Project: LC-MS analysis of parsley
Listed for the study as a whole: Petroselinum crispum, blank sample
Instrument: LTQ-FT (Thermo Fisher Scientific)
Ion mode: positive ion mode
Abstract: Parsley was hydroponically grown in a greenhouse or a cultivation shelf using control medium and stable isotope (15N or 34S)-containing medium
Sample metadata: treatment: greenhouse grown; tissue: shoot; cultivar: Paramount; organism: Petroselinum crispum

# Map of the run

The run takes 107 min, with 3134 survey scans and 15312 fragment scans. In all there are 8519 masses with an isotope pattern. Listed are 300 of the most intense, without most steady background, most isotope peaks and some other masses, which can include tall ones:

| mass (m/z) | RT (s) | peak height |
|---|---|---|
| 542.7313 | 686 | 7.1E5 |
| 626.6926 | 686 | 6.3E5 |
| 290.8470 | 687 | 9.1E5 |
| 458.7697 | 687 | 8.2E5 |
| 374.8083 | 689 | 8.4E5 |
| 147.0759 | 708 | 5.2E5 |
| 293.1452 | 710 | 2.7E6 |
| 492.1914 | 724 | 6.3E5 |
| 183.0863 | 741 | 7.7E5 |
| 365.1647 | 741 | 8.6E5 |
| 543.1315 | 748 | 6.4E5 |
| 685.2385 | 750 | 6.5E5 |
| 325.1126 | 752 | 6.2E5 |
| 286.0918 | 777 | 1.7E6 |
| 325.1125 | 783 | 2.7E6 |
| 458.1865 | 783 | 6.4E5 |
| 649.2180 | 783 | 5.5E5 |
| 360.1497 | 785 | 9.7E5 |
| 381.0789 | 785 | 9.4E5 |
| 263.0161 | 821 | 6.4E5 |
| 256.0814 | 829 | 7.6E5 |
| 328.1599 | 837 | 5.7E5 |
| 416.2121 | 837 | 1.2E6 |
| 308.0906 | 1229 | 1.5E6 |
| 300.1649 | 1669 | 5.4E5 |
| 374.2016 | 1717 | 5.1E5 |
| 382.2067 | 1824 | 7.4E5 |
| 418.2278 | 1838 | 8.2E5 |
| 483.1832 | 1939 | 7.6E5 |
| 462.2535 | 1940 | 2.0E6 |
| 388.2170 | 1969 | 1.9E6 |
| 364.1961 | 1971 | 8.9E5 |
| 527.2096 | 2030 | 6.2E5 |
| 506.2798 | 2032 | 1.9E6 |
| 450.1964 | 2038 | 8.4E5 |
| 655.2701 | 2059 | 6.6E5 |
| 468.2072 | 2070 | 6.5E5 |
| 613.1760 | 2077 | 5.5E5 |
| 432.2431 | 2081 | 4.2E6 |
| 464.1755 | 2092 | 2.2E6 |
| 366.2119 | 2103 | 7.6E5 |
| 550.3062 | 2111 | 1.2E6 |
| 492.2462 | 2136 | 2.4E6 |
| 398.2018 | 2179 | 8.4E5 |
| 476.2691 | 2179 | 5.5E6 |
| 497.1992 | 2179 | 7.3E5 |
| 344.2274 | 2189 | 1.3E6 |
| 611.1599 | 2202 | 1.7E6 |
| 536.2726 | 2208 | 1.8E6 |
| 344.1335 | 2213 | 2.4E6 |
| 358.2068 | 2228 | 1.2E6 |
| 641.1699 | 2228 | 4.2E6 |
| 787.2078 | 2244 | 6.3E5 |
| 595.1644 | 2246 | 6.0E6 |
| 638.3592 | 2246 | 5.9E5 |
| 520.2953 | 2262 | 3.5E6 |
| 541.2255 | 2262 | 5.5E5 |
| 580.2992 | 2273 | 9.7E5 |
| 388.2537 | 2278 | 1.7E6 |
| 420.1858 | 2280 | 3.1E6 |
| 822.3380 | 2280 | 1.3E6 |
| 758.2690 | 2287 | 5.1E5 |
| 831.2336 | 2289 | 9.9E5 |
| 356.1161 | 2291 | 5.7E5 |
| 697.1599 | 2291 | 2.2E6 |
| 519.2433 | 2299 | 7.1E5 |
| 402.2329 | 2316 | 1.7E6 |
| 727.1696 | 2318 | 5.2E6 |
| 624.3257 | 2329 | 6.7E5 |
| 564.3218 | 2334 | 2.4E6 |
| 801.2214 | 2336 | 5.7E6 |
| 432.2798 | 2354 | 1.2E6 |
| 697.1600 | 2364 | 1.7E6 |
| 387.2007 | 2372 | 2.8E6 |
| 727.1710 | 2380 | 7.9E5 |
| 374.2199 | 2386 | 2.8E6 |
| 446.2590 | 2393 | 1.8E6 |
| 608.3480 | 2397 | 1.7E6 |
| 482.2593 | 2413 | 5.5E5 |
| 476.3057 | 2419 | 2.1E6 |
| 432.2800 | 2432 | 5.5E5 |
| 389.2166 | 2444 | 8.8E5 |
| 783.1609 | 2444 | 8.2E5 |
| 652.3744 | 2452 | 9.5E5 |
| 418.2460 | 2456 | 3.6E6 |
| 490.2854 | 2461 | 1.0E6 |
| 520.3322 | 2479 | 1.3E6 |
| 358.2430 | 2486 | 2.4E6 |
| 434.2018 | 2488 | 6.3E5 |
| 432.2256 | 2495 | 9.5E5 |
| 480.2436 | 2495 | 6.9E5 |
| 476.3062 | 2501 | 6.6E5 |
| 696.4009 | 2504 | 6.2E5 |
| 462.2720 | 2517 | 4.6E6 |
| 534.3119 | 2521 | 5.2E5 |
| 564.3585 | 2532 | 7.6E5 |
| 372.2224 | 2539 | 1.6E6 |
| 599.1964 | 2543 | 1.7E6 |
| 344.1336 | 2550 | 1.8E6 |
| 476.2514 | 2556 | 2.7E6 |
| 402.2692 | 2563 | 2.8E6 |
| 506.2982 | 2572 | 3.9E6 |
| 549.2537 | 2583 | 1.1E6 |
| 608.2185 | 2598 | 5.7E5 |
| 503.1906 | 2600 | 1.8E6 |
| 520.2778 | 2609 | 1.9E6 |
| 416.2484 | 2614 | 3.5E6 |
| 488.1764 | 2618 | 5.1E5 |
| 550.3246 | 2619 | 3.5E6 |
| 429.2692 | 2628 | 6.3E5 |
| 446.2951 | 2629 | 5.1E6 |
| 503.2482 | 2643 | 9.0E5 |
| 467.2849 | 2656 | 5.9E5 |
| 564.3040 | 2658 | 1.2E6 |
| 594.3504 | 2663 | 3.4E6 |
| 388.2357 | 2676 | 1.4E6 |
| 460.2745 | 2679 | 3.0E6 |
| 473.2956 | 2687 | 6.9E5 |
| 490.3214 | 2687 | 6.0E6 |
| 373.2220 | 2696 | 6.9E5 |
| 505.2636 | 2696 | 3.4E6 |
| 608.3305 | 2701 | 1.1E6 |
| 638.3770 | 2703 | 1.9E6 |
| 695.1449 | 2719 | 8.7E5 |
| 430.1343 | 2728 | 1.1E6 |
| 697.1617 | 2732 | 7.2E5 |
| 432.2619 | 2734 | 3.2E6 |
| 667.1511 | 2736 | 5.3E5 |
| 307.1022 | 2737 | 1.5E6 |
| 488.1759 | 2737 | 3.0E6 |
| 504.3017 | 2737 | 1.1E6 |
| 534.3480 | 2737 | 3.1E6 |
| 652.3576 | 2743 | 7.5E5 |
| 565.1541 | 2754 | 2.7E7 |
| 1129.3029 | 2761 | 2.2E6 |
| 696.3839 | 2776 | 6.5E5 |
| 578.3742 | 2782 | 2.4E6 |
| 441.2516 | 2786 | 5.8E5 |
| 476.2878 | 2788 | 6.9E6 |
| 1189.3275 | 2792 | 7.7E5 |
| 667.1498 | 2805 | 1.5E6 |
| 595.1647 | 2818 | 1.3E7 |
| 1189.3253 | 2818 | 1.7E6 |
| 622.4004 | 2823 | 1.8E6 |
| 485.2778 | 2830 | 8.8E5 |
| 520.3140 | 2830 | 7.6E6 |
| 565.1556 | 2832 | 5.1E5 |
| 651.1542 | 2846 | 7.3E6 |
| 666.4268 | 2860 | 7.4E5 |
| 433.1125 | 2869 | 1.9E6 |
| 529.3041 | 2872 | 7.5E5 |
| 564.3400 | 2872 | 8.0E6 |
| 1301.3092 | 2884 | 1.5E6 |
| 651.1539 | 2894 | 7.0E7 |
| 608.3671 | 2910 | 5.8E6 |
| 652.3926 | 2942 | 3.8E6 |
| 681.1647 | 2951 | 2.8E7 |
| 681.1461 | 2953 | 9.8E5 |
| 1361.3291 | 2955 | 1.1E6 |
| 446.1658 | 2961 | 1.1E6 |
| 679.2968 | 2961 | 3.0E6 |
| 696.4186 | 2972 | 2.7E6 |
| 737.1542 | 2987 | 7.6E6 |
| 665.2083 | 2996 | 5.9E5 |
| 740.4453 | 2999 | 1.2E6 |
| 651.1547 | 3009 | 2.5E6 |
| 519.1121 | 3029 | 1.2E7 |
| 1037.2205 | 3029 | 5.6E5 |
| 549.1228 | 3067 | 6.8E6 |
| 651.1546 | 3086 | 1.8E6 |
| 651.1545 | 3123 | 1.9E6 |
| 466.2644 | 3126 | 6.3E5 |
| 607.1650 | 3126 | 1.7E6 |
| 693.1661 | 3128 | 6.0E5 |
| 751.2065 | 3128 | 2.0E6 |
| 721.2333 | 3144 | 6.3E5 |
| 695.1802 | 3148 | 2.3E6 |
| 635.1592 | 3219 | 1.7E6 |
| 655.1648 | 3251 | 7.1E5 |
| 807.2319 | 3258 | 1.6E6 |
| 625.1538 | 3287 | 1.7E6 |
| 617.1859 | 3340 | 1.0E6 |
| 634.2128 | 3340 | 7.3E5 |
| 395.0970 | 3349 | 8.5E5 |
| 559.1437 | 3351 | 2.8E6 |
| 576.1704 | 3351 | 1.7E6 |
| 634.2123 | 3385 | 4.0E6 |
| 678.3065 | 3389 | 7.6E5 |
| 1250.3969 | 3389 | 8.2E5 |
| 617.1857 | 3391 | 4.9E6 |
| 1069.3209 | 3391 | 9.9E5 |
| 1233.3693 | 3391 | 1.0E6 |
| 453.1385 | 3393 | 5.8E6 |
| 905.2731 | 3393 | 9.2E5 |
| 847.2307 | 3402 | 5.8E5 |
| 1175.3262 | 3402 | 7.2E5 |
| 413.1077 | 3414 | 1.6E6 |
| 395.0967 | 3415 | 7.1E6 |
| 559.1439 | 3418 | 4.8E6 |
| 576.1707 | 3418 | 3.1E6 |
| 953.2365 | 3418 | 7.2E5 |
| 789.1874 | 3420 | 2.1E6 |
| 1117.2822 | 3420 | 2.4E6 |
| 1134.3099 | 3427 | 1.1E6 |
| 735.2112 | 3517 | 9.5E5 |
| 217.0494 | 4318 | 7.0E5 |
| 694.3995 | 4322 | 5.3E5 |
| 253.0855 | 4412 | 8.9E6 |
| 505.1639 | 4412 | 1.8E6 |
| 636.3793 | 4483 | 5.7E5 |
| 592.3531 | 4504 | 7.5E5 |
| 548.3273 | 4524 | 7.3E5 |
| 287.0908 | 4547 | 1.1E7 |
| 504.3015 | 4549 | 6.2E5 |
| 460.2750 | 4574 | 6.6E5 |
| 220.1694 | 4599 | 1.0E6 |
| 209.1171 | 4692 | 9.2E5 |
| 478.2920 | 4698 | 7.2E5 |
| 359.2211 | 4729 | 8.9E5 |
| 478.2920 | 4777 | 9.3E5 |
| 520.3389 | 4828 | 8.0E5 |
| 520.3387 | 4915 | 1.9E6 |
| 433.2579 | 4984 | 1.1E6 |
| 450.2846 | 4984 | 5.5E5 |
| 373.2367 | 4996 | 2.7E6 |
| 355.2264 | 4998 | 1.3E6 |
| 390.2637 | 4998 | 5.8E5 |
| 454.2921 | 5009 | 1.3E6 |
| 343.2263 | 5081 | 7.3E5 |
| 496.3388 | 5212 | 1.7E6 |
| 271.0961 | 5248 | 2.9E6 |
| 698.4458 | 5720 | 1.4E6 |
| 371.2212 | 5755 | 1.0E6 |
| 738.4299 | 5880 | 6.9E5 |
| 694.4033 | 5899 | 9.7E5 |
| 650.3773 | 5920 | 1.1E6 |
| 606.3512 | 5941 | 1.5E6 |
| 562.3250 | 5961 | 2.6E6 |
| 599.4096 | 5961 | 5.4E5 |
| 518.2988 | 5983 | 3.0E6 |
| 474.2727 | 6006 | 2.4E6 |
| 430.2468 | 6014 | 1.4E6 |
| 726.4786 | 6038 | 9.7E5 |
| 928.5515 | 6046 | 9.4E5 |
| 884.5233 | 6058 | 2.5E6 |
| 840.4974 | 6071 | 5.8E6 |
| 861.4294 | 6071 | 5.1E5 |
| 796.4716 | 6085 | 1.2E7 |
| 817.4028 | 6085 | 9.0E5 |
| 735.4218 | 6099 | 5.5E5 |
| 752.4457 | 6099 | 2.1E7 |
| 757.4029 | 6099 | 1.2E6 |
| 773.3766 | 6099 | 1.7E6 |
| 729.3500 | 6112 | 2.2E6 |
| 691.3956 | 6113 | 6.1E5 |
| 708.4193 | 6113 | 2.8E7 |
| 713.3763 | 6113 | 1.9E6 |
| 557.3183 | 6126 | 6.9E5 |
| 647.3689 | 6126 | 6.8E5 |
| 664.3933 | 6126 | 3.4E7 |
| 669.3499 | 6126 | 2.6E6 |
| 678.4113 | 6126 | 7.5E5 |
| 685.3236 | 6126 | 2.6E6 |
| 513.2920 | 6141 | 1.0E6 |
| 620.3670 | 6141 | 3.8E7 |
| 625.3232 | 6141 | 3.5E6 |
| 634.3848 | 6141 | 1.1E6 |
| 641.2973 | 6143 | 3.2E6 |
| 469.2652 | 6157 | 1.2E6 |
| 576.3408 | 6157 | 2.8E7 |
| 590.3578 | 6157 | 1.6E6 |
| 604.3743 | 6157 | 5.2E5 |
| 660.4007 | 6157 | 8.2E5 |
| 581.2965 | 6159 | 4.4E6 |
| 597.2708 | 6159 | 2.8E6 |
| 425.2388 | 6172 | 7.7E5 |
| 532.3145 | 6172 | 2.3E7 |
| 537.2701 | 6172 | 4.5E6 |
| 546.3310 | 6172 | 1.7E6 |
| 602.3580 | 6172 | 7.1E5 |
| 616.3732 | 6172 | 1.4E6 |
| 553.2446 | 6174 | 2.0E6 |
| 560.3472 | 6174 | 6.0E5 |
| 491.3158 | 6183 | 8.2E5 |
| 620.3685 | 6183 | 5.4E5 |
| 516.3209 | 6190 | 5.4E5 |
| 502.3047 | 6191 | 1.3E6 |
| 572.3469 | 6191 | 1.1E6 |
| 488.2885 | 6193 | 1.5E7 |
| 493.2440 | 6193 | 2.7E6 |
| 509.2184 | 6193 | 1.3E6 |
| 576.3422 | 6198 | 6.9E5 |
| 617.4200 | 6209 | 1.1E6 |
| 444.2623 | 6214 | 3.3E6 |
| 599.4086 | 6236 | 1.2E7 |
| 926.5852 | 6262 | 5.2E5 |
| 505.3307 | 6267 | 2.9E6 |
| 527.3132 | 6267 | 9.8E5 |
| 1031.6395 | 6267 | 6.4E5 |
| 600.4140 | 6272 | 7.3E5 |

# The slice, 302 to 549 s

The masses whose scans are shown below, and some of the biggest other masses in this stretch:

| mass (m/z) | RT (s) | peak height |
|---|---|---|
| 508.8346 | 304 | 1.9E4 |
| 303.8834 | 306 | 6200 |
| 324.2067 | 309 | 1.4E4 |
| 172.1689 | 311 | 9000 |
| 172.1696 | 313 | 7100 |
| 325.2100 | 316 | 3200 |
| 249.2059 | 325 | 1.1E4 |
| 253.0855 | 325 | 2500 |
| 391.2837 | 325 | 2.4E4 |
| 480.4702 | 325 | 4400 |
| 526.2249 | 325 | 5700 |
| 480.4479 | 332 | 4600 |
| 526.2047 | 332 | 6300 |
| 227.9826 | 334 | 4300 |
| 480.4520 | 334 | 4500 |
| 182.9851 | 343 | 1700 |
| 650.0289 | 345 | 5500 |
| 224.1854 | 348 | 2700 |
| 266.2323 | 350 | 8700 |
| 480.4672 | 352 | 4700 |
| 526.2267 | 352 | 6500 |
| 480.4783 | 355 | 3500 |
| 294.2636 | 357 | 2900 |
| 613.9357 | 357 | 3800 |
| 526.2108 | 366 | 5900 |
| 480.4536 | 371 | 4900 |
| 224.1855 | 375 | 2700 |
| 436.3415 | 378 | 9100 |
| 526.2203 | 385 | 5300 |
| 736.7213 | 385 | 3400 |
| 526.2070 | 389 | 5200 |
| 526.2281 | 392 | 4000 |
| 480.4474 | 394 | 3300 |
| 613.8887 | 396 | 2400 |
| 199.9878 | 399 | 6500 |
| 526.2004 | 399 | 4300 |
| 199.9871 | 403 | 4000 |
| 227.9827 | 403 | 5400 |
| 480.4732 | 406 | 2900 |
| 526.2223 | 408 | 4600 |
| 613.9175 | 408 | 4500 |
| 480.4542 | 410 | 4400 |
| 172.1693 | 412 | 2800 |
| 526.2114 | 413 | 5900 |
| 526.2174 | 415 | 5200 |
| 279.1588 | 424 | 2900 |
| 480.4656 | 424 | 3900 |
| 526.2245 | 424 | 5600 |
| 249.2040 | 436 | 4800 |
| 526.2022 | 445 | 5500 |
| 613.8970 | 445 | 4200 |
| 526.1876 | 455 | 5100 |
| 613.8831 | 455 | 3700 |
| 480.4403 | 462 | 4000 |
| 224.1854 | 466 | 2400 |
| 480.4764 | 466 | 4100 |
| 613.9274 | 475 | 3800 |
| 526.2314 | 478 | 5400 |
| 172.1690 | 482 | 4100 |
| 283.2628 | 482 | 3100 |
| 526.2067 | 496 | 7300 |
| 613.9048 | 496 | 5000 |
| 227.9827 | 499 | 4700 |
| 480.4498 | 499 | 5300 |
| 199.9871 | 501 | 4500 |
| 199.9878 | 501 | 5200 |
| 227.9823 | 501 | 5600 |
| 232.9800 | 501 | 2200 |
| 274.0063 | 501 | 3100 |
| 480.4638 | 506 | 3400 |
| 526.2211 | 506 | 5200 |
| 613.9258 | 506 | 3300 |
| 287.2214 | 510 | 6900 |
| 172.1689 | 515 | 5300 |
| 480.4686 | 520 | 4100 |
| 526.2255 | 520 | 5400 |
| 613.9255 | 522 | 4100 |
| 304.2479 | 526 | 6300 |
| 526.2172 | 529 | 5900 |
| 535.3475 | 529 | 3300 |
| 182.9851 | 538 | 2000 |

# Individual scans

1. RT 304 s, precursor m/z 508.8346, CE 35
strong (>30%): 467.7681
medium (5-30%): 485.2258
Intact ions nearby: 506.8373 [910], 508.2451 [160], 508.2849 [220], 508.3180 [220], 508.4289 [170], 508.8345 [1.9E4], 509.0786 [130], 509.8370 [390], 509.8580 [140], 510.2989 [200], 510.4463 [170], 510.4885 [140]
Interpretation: Likely inorganic or metal-containing ion.

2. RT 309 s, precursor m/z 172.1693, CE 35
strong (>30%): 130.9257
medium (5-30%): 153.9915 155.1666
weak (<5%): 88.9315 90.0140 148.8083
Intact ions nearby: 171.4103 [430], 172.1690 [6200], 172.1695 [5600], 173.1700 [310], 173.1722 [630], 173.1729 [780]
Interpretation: Tentative composition C10H22NO+. Much of the strong signal is not assigned to this ion. The spectrum may be mixed.

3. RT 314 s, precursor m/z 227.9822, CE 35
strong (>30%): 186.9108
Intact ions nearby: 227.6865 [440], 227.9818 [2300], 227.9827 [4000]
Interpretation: Likely inorganic or metal-containing ion. This scan alone may not settle the call.

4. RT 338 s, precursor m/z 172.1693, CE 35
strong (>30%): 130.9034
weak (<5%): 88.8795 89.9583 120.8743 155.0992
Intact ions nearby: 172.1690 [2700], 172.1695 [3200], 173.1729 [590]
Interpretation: Tentative composition C10H22NO+. Much of the strong signal is not assigned to this ion.

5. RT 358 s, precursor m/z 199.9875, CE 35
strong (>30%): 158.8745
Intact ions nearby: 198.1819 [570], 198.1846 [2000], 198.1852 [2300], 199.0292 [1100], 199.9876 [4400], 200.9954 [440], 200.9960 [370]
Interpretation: Likely inorganic or metal-containing ion.

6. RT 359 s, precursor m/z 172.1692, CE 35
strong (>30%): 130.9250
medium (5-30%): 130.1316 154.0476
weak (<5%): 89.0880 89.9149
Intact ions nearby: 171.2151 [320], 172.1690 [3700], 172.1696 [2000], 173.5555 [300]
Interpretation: Tentative composition C10H22NO+. This scan alone may not settle the call. Much of the strong signal is not assigned to this ion.

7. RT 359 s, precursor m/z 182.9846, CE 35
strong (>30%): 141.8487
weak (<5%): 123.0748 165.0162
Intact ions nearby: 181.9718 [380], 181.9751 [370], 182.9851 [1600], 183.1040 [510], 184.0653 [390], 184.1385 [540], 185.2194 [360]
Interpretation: Likely inorganic or metal-containing ion.

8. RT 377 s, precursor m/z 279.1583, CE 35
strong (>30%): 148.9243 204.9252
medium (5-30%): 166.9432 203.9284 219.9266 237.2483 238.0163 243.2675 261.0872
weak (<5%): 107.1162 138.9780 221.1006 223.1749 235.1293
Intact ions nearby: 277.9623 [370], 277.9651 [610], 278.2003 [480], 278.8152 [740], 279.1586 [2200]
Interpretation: Tentative composition C16H23O4+. This scan alone may not settle the call. Much of the strong signal is not assigned to this ion.

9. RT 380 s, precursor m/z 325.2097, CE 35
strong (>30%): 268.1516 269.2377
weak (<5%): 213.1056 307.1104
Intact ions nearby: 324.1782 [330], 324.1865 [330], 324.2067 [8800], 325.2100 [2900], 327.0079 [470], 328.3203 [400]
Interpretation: Tentative composition C20H26N3O+. The selected precursor is its M+1 isotope peak.

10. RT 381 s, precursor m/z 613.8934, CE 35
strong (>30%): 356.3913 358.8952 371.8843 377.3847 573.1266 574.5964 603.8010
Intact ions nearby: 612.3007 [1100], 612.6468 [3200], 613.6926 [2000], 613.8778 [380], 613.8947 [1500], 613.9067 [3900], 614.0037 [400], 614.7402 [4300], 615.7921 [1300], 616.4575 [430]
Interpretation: Likely inorganic or metal-containing ion. The spectrum may be mixed.

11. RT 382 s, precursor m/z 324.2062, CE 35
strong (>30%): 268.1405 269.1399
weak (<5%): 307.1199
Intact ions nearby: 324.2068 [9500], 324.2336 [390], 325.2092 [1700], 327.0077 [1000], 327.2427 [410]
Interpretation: Tentative composition C20H26N3O+. This scan alone may not settle the call. Much of the strong signal is not assigned to this ion.

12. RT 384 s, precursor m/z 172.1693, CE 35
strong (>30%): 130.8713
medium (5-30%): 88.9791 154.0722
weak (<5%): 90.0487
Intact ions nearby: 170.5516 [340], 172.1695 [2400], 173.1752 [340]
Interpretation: Tentative composition C10H22NO+. This scan alone may not settle the call. Much of the strong signal is not assigned to this ion.

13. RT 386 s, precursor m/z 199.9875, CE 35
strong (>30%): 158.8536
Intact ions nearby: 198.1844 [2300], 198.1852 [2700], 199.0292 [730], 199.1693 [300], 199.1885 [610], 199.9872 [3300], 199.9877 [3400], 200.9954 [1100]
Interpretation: Likely inorganic or metal-containing ion. The spectrum may be mixed.

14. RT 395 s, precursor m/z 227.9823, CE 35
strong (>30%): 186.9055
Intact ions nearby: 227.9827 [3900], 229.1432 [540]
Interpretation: Likely inorganic or metal-containing ion.

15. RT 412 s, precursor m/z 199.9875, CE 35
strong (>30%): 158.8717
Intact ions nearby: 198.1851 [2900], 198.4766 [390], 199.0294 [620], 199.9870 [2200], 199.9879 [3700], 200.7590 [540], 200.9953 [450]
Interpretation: Likely inorganic or metal-containing ion. This scan alone may not settle the call.

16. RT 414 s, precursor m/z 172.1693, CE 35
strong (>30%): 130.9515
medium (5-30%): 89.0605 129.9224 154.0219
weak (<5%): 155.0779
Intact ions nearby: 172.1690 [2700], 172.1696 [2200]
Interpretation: Tentative composition C10H22NO+. Much of the strong signal is not assigned to this ion.

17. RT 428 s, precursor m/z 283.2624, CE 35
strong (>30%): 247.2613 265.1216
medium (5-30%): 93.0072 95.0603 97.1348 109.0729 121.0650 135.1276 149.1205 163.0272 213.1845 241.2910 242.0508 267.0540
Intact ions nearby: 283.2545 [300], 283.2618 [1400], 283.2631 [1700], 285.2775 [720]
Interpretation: No formula scored well. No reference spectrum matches. The spectrum may be mixed.

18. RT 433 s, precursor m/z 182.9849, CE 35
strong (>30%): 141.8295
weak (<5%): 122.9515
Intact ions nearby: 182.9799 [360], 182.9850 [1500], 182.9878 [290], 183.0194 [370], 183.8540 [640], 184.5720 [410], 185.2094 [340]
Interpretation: Likely inorganic or metal-containing ion.

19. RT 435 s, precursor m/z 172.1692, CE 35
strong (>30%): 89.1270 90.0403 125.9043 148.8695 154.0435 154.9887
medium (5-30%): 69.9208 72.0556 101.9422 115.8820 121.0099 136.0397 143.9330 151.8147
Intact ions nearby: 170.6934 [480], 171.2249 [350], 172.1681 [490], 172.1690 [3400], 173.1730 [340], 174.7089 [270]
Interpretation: Tentative composition C10H22NO+. Much of the strong signal is not assigned to this ion.

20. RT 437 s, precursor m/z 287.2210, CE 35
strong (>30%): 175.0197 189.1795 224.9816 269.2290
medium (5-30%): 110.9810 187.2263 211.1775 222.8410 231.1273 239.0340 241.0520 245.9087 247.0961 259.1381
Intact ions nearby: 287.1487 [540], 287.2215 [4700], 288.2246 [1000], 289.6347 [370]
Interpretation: Tentative composition C16H31O4+. This scan alone may not settle the call. Much of the strong signal is not assigned to this ion.

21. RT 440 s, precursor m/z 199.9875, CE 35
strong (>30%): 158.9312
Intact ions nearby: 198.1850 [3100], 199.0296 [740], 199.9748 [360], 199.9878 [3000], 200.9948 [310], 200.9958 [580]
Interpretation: Likely inorganic or metal-containing ion.

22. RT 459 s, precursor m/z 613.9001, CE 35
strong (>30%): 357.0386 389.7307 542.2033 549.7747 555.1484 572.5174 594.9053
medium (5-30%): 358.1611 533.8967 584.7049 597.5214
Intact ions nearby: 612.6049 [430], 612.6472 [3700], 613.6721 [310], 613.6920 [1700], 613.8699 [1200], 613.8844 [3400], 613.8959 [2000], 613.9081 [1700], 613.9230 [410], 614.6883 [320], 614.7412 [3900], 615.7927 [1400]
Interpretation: Likely inorganic or metal-containing ion. The spectrum may be mixed.

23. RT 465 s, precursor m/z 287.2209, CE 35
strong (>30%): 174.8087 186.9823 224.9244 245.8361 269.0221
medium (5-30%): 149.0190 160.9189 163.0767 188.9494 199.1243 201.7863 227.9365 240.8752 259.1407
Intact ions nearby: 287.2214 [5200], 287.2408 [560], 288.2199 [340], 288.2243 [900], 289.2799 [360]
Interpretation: Tentative composition C16H31O4+. This scan alone may not settle the call. Much of the strong signal is not assigned to this ion.

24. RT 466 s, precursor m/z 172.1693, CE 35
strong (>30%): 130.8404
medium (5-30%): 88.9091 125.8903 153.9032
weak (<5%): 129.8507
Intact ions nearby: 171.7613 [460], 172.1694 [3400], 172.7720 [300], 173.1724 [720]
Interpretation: Tentative composition C10H22NO+. This scan alone may not settle the call. Much of the strong signal is not assigned to this ion.

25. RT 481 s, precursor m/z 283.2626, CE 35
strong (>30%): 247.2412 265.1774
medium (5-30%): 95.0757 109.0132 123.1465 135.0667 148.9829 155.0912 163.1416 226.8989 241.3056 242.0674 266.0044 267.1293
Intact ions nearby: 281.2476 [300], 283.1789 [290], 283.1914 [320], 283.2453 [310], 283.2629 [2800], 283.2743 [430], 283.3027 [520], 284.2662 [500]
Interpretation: Tentative composition C18H35O2+. Much of the strong signal is not assigned to this ion.

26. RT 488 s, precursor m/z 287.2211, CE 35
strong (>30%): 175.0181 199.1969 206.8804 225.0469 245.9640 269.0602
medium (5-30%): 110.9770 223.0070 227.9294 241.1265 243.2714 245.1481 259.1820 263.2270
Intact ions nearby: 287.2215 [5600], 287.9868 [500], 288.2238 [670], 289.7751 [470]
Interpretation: Tentative composition C16H31O4+. This scan alone may not settle the call. Much of the strong signal is not assigned to this ion.

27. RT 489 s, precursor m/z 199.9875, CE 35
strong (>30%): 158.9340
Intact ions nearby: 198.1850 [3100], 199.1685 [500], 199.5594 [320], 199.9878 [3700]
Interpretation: Likely inorganic or metal-containing ion. This scan alone may not settle the call.

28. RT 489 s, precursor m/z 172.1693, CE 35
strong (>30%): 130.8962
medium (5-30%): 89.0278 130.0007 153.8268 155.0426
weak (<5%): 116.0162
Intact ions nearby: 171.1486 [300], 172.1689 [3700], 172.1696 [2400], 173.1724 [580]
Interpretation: Tentative composition C10H22NO+. Much of the strong signal is not assigned to this ion.

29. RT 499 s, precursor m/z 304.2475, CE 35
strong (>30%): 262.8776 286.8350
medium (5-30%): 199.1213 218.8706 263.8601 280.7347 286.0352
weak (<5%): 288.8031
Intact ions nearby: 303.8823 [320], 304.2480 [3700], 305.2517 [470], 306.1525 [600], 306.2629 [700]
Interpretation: Tentative composition C16H34NO4+. This ion alone may not settle the call. Much of the strong signal is not assigned to this ion.

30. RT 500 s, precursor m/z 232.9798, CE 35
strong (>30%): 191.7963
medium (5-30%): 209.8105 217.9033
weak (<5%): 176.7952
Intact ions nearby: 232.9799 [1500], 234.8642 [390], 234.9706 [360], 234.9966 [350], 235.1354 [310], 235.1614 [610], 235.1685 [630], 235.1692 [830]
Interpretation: Likely inorganic or metal-containing ion. This scan alone may not settle the call.

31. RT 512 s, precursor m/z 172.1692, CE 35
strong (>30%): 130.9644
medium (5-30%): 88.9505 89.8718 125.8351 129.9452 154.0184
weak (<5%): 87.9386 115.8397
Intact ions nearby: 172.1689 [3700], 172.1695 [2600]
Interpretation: Tentative composition C10H22NO+. This scan alone may not settle the call. Much of the strong signal is not assigned to this ion.

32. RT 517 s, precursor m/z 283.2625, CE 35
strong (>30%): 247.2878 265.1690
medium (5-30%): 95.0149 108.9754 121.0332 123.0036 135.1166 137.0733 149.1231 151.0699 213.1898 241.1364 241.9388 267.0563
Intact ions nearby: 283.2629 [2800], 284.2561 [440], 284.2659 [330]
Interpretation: Tentative composition C18H35O2+. This scan alone may not settle the call. Much of the strong signal is not assigned to this ion.

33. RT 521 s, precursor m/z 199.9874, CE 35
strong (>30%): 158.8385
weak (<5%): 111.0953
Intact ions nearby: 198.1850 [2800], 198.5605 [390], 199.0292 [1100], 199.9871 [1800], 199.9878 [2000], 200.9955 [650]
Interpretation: Likely inorganic or metal-containing ion. This scan alone may not settle the call.

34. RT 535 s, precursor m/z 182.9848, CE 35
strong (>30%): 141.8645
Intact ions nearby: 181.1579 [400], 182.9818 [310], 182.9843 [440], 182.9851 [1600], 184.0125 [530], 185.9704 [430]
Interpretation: Likely inorganic or metal-containing ion.

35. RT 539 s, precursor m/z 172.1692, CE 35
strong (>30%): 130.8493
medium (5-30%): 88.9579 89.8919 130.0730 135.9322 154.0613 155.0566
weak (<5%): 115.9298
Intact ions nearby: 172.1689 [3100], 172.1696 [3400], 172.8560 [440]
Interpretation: Tentative composition C10H22NO+. Much of the strong signal is not assigned to this ion. The spectrum may be mixed.

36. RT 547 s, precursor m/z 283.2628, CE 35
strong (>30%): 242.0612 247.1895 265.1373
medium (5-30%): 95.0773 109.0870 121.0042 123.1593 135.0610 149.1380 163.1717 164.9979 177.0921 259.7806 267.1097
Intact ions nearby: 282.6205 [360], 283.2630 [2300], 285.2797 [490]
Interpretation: Tentative composition C18H35O2+. Much of the strong signal is not assigned to this ion.

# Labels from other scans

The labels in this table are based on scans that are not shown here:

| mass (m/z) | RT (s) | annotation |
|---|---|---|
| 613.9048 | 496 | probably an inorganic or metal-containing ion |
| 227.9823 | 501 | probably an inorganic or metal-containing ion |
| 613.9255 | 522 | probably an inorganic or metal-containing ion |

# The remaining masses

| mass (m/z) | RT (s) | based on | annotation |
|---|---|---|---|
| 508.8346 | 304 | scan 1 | probably an inorganic or metal-containing ion |
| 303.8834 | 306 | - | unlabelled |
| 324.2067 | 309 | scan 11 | tentatively C20H26N3O+ (the spectrum may be mixed) |
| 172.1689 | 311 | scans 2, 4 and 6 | tentatively C10H22NO+ (the spectrum may be mixed) |
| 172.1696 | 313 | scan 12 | tentatively C10H22NO+ (the spectrum may be mixed) |
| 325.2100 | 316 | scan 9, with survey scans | probably an isotope peak of 324.2067 |
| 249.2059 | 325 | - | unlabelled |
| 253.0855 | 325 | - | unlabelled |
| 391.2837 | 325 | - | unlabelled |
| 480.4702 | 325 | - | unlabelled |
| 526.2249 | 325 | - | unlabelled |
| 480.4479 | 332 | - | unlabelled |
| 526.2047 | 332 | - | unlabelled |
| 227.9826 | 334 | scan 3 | probably an inorganic or metal-containing ion |
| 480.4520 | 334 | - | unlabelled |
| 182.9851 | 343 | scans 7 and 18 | probably an inorganic or metal-containing ion |
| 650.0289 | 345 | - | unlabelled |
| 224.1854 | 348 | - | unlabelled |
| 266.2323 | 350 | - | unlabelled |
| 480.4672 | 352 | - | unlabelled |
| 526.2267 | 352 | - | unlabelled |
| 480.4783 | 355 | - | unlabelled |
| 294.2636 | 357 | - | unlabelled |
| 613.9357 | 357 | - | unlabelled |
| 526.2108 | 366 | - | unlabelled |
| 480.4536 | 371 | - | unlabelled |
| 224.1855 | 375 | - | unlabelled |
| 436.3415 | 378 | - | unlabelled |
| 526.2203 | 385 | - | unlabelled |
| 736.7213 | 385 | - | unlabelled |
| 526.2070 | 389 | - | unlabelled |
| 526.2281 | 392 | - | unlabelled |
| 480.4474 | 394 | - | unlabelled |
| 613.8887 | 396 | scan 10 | probably an inorganic or metal-containing ion |
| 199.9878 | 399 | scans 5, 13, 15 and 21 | probably an inorganic or metal-containing ion |
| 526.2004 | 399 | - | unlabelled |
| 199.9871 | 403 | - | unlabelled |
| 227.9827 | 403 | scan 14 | probably an inorganic or metal-containing ion |
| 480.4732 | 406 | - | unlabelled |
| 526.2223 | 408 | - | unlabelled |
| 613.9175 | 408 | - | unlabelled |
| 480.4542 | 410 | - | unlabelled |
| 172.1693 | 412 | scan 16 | tentatively C10H22NO+ (the spectrum may be mixed) |
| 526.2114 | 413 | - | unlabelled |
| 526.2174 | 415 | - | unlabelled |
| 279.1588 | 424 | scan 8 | tentatively C16H23O4+ (the spectrum may be mixed) |
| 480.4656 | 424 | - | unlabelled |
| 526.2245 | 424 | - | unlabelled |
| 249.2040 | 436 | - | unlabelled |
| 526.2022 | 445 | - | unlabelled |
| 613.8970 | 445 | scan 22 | probably an inorganic or metal-containing ion |
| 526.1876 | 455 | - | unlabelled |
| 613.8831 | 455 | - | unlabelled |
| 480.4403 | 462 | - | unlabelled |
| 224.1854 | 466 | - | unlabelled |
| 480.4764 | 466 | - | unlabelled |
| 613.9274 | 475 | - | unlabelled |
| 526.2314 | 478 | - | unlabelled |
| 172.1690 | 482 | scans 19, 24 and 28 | tentatively C10H22NO+ (the spectrum may be mixed) |
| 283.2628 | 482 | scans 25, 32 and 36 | tentatively C18H35O2+ (the spectrum may be mixed) |
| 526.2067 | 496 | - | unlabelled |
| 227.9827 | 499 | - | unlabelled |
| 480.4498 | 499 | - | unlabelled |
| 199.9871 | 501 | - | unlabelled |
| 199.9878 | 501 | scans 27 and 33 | probably an inorganic or metal-containing ion |
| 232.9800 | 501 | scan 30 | probably an inorganic or metal-containing ion |
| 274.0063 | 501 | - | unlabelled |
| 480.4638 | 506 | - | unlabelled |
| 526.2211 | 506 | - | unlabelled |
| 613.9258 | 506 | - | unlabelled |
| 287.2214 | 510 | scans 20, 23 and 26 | tentatively C16H31O4+ (the spectrum may be mixed) |
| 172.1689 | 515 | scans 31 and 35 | tentatively C10H22NO+ (the spectrum may be mixed) |
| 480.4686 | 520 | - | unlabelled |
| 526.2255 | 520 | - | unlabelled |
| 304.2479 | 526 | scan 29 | tentatively C16H34NO4+ (the spectrum may be mixed) |
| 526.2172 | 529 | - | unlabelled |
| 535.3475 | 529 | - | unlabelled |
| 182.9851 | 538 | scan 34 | probably an inorganic or metal-containing ion |